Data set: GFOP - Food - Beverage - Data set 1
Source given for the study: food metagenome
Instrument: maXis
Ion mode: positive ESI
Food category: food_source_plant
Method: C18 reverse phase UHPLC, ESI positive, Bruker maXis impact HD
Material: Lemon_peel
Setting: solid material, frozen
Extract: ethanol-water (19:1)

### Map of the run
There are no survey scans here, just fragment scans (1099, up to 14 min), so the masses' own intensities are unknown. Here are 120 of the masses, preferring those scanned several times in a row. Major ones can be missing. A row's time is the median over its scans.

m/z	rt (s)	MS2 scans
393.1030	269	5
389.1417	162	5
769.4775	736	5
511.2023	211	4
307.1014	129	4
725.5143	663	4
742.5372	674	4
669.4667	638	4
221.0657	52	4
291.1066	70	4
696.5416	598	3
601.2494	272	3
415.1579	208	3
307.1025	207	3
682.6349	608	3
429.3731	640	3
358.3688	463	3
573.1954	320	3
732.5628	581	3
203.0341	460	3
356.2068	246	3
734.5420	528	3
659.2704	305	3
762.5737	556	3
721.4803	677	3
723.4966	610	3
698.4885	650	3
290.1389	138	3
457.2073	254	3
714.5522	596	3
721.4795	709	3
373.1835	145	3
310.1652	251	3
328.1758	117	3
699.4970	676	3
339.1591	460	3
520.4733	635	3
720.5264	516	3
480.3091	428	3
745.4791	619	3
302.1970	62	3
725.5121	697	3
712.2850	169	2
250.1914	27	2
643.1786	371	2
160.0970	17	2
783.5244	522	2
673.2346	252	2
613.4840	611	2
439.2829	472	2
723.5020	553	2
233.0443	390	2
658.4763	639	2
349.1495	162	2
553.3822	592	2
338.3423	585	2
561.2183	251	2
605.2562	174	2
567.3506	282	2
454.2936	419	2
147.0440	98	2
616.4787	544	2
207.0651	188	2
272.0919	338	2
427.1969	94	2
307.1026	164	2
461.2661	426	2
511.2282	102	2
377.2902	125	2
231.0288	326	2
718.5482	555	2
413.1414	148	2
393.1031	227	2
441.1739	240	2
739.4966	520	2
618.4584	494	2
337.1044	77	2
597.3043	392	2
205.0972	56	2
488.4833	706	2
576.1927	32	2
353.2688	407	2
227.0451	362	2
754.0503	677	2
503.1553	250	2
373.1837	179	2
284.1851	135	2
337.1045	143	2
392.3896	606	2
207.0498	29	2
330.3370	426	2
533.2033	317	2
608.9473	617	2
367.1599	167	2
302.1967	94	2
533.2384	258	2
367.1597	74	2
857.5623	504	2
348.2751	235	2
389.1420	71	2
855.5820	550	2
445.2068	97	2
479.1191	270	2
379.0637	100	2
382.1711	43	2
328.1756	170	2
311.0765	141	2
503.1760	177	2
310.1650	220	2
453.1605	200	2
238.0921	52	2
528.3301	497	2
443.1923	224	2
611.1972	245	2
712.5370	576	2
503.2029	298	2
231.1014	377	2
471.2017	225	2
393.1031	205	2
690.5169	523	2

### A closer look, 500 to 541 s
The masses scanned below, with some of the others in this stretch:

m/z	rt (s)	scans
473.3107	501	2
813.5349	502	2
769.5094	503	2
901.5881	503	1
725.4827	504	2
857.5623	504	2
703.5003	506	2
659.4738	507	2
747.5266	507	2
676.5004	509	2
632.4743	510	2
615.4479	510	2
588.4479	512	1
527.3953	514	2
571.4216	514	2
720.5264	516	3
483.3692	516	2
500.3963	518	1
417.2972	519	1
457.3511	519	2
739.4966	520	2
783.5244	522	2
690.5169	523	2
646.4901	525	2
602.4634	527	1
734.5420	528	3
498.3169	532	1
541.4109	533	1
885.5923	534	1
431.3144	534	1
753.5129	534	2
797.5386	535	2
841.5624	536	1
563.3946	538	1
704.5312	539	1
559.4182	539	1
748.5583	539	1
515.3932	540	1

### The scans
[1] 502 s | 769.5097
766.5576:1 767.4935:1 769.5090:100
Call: Ion formula probably C40H74NaO12+. Another ion of the same compound would help confirm this.

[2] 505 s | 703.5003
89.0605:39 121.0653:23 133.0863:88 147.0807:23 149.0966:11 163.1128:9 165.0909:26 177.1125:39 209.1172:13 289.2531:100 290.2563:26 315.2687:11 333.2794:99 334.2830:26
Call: Ion C38H71O11+, likely [M+H]+ of C38H70O11; structure open.
Possible structures for C38H70O11 [M+H]+ (probability): CCCCCCCCCCCCc1ccc(OCCOCCOCCOCCOCCOCCOCCOCCOCCOCCO)cc1 (in silico): 0.15 | none of these: 0.85
Peaks: 333.2794 C22H37O2+ | 315.2687 C22H35O+ | 289.2531 C20H33O+ | 209.1172 C12H17O3+ | 165.0909 C10H13O2+ | 163.1128 C11H15O+ | 149.0966 C10H13O+ | 147.0807 C10H11O+ | 121.0653 C8H9O+

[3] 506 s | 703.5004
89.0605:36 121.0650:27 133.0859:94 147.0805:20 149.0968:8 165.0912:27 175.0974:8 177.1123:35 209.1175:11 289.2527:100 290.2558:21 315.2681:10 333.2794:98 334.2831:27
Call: Ion C38H71O11+, likely [M+H]+ of C38H70O11; structure open.
Possible structures for C38H70O11 [M+H]+ (probability): CCCCCCCCCCCCc1ccc(OCCOCCOCCOCCOCCOCCOCCOCCOCCOCCO)cc1 (in silico): 0.15 | none of these: 0.85
Peaks: 333.2794 C22H37O2+ | 315.2681 C22H35O+ | 289.2527 C20H33O+ | 209.1175 C12H17O3+ | 175.0974 C8H15O4+ | 165.0912 C10H13O2+ | 149.0968 C10H13O+ | 147.0805 C10H11O+ | 121.0650 C8H9O+

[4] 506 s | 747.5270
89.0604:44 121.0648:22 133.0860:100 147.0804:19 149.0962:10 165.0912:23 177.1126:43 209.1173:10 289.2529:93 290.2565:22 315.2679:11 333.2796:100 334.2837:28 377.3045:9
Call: Ion C40H75O12+, likely [M+H]+ of C40H74O12; structure open.
Possible structures for C40H74O12 [M+H]+ (probability): CCCCCCCCCCCCc1ccc(OCCOCCOCCOCCOCCOCCOCCOCCOCCOCCOCCO)cc1 (in silico): 0.18 | none of these: 0.82
Peaks: 377.3045 C24H41O3+ | 333.2796 C22H37O2+ | 315.2679 C22H35O+ | 289.2529 C20H33O+ | 209.1173 C12H17O3+ | 177.1126 C8H17O4+ | 165.0912 C10H13O2+ | 149.0962 C10H13O+ | 147.0804 C10H11O+ | 133.0860 C6H13O3+ | 121.0648 C8H9O+ | 89.0604 C4H9O2+

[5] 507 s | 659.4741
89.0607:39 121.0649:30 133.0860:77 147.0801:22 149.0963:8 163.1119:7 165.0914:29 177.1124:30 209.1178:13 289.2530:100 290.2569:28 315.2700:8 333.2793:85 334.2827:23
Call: Ion formula C36H67O10+; adduct and structure open.
Peaks: 333.2793 C22H37O2+ | 289.2530 C20H33O+ | 209.1178 C12H17O3+ | 165.0914 C10H13O2+ | 163.1119 C11H15O+ | 149.0963 C10H13O+ | 147.0801 C10H11O+ | 121.0649 C8H9O+

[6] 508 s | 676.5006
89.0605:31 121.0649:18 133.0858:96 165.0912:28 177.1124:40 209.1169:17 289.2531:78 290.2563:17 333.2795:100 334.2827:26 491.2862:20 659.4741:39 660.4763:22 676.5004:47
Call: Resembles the [M+NH4]+ spectrum of Nonoxynol-9 (CCCCCCCCCc1ccc(OCCOCCOCCOCCOCCOCCOCCOCCOCCO)cc1, m/z 634.4525); the precursor differs by +C3H6. So [M+NH4]+ of C36H66O10. The scaffold is a hypothesis.
Peaks: 676.5004 C36H70NO10+ precursor | 659.4741 C36H67O10+ (loss of NH3) | 491.2862 C24H43O10+ (loss of C12H27N) | 333.2795 C22H37O2+ | 289.2531 C20H33O+ | 209.1169 C12H17O3+ | 165.0912 C10H13O2+ | 121.0649 C8H9O+

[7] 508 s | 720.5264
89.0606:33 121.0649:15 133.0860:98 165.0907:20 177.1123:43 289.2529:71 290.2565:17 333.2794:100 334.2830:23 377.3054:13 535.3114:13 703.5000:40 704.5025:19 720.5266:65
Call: Ion C38H74NO11+, likely [M+NH4]+ of C38H70O11; structure open.
Possible structures for C38H70O11 [M+NH4]+ (probability): CCCCCCCCCCCCc1ccc(OCCOCCOCCOCCOCCOCCOCCOCCOCCOCCO)cc1 (in silico): 0.15 | none of these: 0.85
Peaks: 720.5266 C38H74NO11+ precursor | 703.5000 C38H71O11+ (loss of NH3) | 535.3114 C26H47O11+ (loss of C12H27N) | 377.3054 C24H41O3+ | 333.2794 C22H37O2+ | 289.2529 C20H33O+ | 165.0907 C10H13O2+ | 121.0649 C8H9O+

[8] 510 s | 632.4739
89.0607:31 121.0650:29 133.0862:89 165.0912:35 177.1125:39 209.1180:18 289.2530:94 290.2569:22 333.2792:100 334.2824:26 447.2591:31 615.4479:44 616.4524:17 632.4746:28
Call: Tentatively CCCCCCCCc1ccc(OCCOCCOCCOCCOCCOCCOCCOCCOCCCC)cc1 or a related isomer (C34H62O9, [M+NH4]+).
Peaks: 632.4746 C34H66NO9+ precursor | 615.4479 C34H63O9+ (loss of NH3) | 447.2591 C22H39O9+ (loss of C12H27N) | 333.2792 C22H37O2+ | 289.2530 C20H33O+ | 209.1180 C12H17O3+ | 165.0912 C10H13O2+ | 121.0650 C8H9O+

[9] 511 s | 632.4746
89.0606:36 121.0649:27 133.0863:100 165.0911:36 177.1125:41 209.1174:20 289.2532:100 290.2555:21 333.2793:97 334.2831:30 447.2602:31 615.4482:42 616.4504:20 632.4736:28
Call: Tentatively CCCCCCCCc1ccc(OCCOCCOCCOCCOCCOCCOCCOCCOCCCC)cc1 or a related isomer (C34H62O9, [M+NH4]+).
Peaks: 632.4736 C34H66NO9+ precursor | 615.4482 C34H63O9+ (loss of NH3) | 447.2602 C22H39O9+ (loss of C12H27N) | 333.2793 C22H37O2+ | 289.2532 C20H33O+ | 209.1174 C12H17O3+ | 165.0911 C10H13O2+ | 121.0649 C8H9O+

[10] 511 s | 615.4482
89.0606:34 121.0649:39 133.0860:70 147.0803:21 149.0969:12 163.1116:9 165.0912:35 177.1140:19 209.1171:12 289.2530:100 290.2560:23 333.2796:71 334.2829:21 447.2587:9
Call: Comes out with scan 8, and together they fit one molecule, C34H62O9, as [M+NH4]+ there and [M+H]+ here. So this ion is probably C34H63O9+.
Possible structures for C34H62O9 [M+H]+ (probability): CCCCCCCCCCCCc1ccc(OCCOCCOCCOCCOCCOCCOCCOCCO)cc1 (in silico): 0.14 | none of these: 0.86
Peaks: 447.2587 C22H39O9+ (loss of C12H24) | 333.2796 C22H37O2+ | 289.2530 C20H33O+ | 209.1171 C12H17O3+ | 165.0912 C10H13O2+ | 163.1116 C11H15O+ | 149.0969 C10H13O+ | 147.0803 C10H11O+ | 121.0649 C8H9O+

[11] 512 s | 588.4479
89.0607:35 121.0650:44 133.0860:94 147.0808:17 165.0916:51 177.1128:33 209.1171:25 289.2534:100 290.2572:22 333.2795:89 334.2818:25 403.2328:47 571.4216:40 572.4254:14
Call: Ion C32H62NO8+, likely [M+NH4]+ of C32H58O8; structure open.
Possible structures for C32H58O8 [M+NH4]+ (probability): CCCCCCCCCCCCc1ccc(OCCOCCOCCOCCOCCOCCOCCO)cc1: 0.53 | none of these: 0.47
Peaks: 571.4216 C32H59O8+ (loss of NH3) | 403.2328 C20H35O8+ (loss of C12H27N) | 289.2534 C20H33O+ | 209.1171 C12H17O3+ | 165.0916 C10H13O2+ | 147.0808 C10H11O+ | 121.0650 C8H9O+

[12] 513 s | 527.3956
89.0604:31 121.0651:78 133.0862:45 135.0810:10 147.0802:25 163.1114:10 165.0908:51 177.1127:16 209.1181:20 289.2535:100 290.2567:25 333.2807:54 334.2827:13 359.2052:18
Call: Ion C30H55O7+, likely [M+H]+ of C30H54O7; structure open.
Possible structures for C30H54O7 [M+H]+ (probability): CCCCCCCCCCCCc1ccccc1OCCOCCOCCOCCOCCOCCO: 0.11 | CCCCCCCCCCCCc1ccc(OCCOCCOCCOCCOCCOCCO)cc1 (in silico): 0.08 | none of these: 0.81
Peaks: 289.2535 C20H33O+ | 209.1181 C12H17O3+ | 165.0908 C10H13O2+ | 163.1114 C11H15O+ | 147.0802 C10H11O+ | 135.0810 C9H11O+ | 121.0651 C8H9O+

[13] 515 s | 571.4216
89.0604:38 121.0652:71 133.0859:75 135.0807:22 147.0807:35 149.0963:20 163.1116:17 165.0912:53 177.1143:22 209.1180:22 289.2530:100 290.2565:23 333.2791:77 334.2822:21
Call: Appears at about the same time as scan 11, and together they fit one molecule, C32H58O8, as [M+NH4]+ there and [M+H]+ here. So this ion is probably C32H59O8+.
Possible structures for C32H58O8 [M+H]+ (probability): CCCCCCCCCCCCc1ccc(OCCOCCOCCOCCOCCOCCOCCO)cc1: 0.43 | none of these: 0.57
Peaks: 333.2791 C22H37O2+ | 289.2530 C20H33O+ | 209.1180 C12H17O3+ | 165.0912 C10H13O2+ | 163.1116 C11H15O+ | 149.0963 C10H13O+ | 147.0807 C10H11O+ | 135.0807 C9H11O+ | 121.0652 C8H9O+

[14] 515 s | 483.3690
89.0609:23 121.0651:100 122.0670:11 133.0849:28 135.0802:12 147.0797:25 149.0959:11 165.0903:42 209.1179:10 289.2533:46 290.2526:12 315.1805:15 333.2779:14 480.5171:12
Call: Tentatively CCCCCCCCCCCCc1ccc(OCCOCCOCCOCCOCCO)cc1 or a related isomer (C28H50O6, [M+H]+).
Peaks: 333.2779 C22H37O2+ (loss of C6H14O4) | 315.1805 C16H27O6+ (loss of C12H24) | 289.2533 C20H33O+ (loss of C8H18O5) | 209.1179 C12H17O3+ | 165.0903 C10H13O2+ | 149.0959 C10H13O+ | 147.0797 C10H11O+ | 135.0802 C9H11O+ | 121.0651 C8H9O+

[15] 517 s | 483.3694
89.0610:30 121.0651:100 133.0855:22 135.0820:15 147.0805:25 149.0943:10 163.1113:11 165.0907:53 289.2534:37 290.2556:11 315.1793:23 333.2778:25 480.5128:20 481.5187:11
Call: Tentatively CCCCCCCCCCCCc1ccc(OCCOCCOCCOCCOCCO)cc1 or a related isomer (C28H50O6, [M+H]+).
Peaks: 333.2778 C22H37O2+ (loss of C6H14O4) | 315.1793 C16H27O6+ (loss of C12H24) | 289.2534 C20H33O+ (loss of C8H18O5) | 165.0907 C10H13O2+ | 163.1113 C11H15O+ | 147.0805 C10H11O+ | 121.0651 C8H9O+

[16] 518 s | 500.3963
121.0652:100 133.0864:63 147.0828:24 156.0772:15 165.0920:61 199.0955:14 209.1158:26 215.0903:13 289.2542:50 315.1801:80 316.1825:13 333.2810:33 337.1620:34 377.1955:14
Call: Elutes with scan 14, and together they fit one molecule, C28H50O6, as [M+H]+ there and [M+NH4]+ here. Going by this scan only: Low-mass fragments fit 156.0772 C6H10N3O2+, 133.0864 C6H13O3+, 121.0652 C8H9O+. Commonly read as 133.0864 (polyethylene glycol unit), though other structures fit.

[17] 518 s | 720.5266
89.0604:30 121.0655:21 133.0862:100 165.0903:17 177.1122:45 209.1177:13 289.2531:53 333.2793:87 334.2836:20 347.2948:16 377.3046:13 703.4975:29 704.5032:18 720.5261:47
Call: Ion C38H74NO11+, likely [M+NH4]+ of C38H70O11; structure open.
Possible structures for C38H70O11 [M+NH4]+ (probability): CCCCCCCCCCCCc1ccc(OCCOCCOCCOCCOCCOCCOCCOCCOCCOCCO)cc1 (in silico): 0.15 | none of these: 0.85
Peaks: 720.5261 C38H74NO11+ precursor | 703.4975 C38H71O11+ (loss of NH3) | 377.3046 C24H41O3+ | 347.2948 C23H39O2+ | 333.2793 C22H37O2+ | 289.2531 C20H33O+ | 209.1177 C12H17O3+ | 165.0903 C10H13O2+ | 121.0655 C8H9O+

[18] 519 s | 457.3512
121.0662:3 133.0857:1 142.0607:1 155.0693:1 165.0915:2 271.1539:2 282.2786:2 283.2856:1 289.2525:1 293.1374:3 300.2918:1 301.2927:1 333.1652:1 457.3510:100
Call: Ion formula probably C24H50NaO6+. Another ion of the same compound would help confirm this.

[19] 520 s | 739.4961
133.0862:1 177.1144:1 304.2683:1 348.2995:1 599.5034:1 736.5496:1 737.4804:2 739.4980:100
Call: Ion formula probably C39H72NaO11+. Another ion of the same compound would help confirm this.

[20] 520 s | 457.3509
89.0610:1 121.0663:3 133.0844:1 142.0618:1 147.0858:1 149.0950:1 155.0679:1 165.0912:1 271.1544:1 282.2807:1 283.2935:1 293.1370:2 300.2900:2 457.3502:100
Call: Ion formula probably C24H50NaO6+. Another ion of the same compound would help confirm this.

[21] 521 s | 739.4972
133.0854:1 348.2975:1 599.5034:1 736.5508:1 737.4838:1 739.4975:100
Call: Ion formula C39H72NaO11+; adduct and structure open. Another ion of the same compound would help confirm this.

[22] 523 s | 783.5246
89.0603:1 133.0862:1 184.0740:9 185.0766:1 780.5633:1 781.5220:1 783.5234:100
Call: Low-mass fragments fit 133.0862 C6H13O3+, 89.0603 C4H9O2+.

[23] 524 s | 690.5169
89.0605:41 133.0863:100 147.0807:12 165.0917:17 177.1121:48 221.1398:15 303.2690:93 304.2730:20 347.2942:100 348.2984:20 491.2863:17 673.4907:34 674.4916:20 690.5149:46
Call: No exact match. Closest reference: Nonoxynol-9, CCCCCCCCCc1ccc(OCCOCCOCCOCCOCCOCCOCCOCCOCCO)cc1 ([M+NH4]+ 634.4525), shifted by +56.0626 (+C4H8). That gives C37H68O10 ([M+NH4]+). The scaffold is a hypothesis.
Peaks: 690.5149 C37H72NO10+ precursor | 673.4907 C37H69O10+ (loss of NH3) | 491.2863 C24H43O10+ (loss of C13H29N) | 347.2942 C23H39O2+ | 303.2690 C21H35O+ | 165.0917 C10H13O2+ | 147.0807 C10H11O+

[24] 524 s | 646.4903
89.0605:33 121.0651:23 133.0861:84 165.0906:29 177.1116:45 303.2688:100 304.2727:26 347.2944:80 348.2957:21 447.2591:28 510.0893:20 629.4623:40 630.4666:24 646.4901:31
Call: Ion C35H68NO9+, likely [M+NH4]+ of C35H64O9; structure open.
Possible structures for C35H64O9 [M+NH4]+ (probability): CCCCCCCCCCCCCc1ccc(OCCOCCOCCOCCOCCOCCOCCOCCO)cc1 (in silico): 0.18 | none of these: 0.82
Peaks: 646.4901 C35H68NO9+ precursor | 629.4623 C35H65O9+ (loss of NH3) | 447.2591 C22H39O9+ (loss of C13H29N) | 347.2944 C23H39O2+ | 303.2688 C21H35O+ | 165.0906 C10H13O2+ | 121.0651 C8H9O+

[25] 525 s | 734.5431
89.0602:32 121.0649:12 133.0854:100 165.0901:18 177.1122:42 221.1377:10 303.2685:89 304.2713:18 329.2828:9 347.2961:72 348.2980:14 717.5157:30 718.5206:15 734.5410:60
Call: Ion C39H76NO11+, likely [M+NH4]+ of C39H72O11; structure open.
Possible structures for C39H72O11 [M+NH4]+ (probability): CCCCCCCCCCCCCc1ccc(OCCOCCOCCOCCOCCOCCOCCOCCOCCOCCO)cc1 (in silico): 0.12 | none of these: 0.88
Peaks: 734.5410 C39H76NO11+ precursor | 717.5157 C39H73O11+ (loss of NH3) | 347.2961 C23H39O2+ | 303.2685 C21H35O+ | 121.0649 C8H9O+

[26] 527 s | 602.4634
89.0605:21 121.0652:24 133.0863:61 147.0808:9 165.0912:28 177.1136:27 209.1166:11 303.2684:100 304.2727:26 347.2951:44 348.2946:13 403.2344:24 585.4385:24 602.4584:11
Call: Ion formula probably C33H64NO8+.
Peaks: 602.4584 C33H64NO8+ precursor | 585.4385 C33H61O8+ (loss of NH3) | 403.2344 C20H35O8+ (loss of C13H29N) | 303.2684 C21H35O+ | 209.1166 C12H17O3+ | 165.0912 C10H13O2+ | 147.0808 C10H11O+ | 121.0652 C8H9O+

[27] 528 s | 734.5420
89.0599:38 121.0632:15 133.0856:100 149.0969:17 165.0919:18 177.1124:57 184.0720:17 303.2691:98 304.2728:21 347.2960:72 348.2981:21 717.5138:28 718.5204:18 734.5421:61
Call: Ion C39H76NO11+, likely [M+NH4]+ of C39H72O11; structure open.
Possible structures for C39H72O11 [M+NH4]+ (probability): CCCCCCCCCCCCCc1ccc(OCCOCCOCCOCCOCCOCCOCCOCCOCCOCCO)cc1 (in silico): 0.12 | none of these: 0.88
Peaks: 734.5421 C39H76NO11+ precursor | 717.5138 C39H73O11+ (loss of NH3) | 347.2960 C23H39O2+ | 303.2691 C21H35O+ | 165.0919 C10H13O2+ | 149.0969 C10H13O+

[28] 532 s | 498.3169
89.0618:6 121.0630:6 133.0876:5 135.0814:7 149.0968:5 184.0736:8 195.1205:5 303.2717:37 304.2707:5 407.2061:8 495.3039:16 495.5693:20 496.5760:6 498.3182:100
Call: Low-mass fragments fit 149.0968 C10H13O+.

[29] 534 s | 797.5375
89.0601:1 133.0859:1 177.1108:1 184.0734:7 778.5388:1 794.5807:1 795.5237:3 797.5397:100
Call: Low-mass fragments fit 133.0859 C6H13O3+, 89.0601 C4H9O2+.

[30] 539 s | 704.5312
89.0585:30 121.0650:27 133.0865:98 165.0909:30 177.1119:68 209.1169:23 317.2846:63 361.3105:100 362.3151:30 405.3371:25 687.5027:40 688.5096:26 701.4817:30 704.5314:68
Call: Ion formula C38H74NO10+; adduct and structure open. Likely class: Sphingolipids. A better scan would help confirm this.
Peaks: 704.5314 C38H74NO10+ precursor | 687.5027 C38H71O10+ (loss of NH3) | 361.3105 C24H41O2+ | 317.2846 C22H37O+ | 209.1169 C12H17O3+ | 165.0909 C10H13O2+ | 121.0650 C8H9O+

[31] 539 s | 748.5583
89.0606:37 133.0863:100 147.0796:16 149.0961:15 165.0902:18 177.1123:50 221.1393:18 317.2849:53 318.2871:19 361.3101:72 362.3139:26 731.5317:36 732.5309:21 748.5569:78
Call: Precursor loses NH3 to 731.5317. Low-mass fragments fit 149.0961 C10H13O+, 133.0863 C6H13O3+. Commonly read as 133.0863 (polyethylene glycol unit), though other structures fit.

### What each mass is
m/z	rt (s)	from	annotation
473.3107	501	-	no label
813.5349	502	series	likely a PEG-type polymer or detergent, one of a series with steps of C2H4O
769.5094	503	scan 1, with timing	probably [M+Na]+ of the molecule that gives 747.5266 (C40H74O12), in a PEG-type series, so probably a contaminant
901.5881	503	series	likely a PEG-type polymer or detergent, one of a series with steps of C2H4O
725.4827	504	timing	probably [M+Na]+ of the molecule that gives 703.5003 (C38H70O11), in a PEG-type series, so probably a contaminant
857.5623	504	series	likely a PEG-type polymer or detergent, one of a series with steps of C2H4O
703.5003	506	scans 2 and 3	probably C38H70O11 [M+H]+, in a PEG-type series, so probably a contaminant
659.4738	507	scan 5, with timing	probably [M+H]+ of the molecule that gives 676.5004 (C36H66O10)
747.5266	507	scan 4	probably C40H74O12 [M+H]+, in a PEG-type series, so probably a contaminant
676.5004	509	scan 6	probably C36H66O10 [M+NH4]+
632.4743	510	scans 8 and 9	tentatively CCCCCCCCc1ccc(OCCOCCOCCOCCOCCOCCOCCOCCOCCCC)cc1 or an isomer, C34H62O9 [M+NH4]+, usually a lab contaminant
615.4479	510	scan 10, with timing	probably [M+H]+ of the molecule that gives 632.4743 (C34H62O9), usually a lab contaminant
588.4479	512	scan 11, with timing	probably [M+NH4]+ of the molecule that gives 571.4216 (C32H58O8), in a PEG-type series, so probably a contaminant
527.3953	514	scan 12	probably C30H54O7 [M+H]+, in a PEG-type series, so probably a contaminant
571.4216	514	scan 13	probably C32H58O8 [M+H]+, in a PEG-type series, so probably a contaminant
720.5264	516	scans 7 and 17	probably C38H70O11 [M+NH4]+
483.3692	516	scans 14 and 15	tentatively CCCCCCCCCCCCc1ccc(OCCOCCOCCOCCOCCO)cc1 or an isomer, C28H50O6 [M+H]+, usually a lab contaminant
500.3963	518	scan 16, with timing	probably [M+NH4]+ of the molecule that gives 483.3692 (tentatively CCCCCCCCCCCCc1ccc(OCCOCCOCCOCCOCCO)cc1 or an isomer), usually a lab contaminant
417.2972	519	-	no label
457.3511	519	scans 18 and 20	tentatively C24H50NaO6+
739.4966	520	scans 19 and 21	tentatively C39H72NaO11+
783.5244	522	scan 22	no label
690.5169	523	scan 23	probably C37H68O10 [M+NH4]+
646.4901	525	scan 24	probably C35H64O9 [M+NH4]+
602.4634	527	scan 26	tentatively C33H64NO8+
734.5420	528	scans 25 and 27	probably C39H72O11 [M+NH4]+
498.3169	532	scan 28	no label
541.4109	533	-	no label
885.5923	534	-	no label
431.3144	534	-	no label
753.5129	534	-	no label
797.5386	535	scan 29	no label
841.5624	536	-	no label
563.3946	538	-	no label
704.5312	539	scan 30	probably C38H74NO10+
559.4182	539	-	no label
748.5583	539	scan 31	no label
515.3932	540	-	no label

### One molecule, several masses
- At 506 s, 2 masses probably come from one molecule, C38H70O11, in a PEG-type series, so probably a contaminant: 703.5003 [M+H]+ and 725.4827 [M+Na]+.
- At 507 s, 2 masses probably come from one molecule, C40H74O12, in a PEG-type series, so probably a contaminant: 747.5266 [M+H]+ and 769.5094 [M+Na]+.
- At 509 s, 2 masses probably come from one molecule, C36H66O10: 676.5004 [M+NH4]+ and 659.4738 [M+H]+.
- At 510 s, 2 masses probably come from one molecule, tentatively CCCCCCCCc1ccc(OCCOCCOCCOCCOCCOCCOCCOCCOCCCC)cc1 or an isomer (C34H62O9), usually a lab contaminant: 632.4743 [M+NH4]+ and 615.4479 [M+H]+.
- At 514 s, 2 masses probably come from one molecule, C32H58O8, in a PEG-type series, so probably a contaminant: 571.4216 [M+H]+ and 588.4479 [M+NH4]+.
- At 516 s, 2 masses probably come from one molecule, tentatively CCCCCCCCCCCCc1ccc(OCCOCCOCCOCCOCCO)cc1 or an isomer (C28H50O6), usually a lab contaminant: 483.3692 [M+H]+ and 500.3963 [M+NH4]+.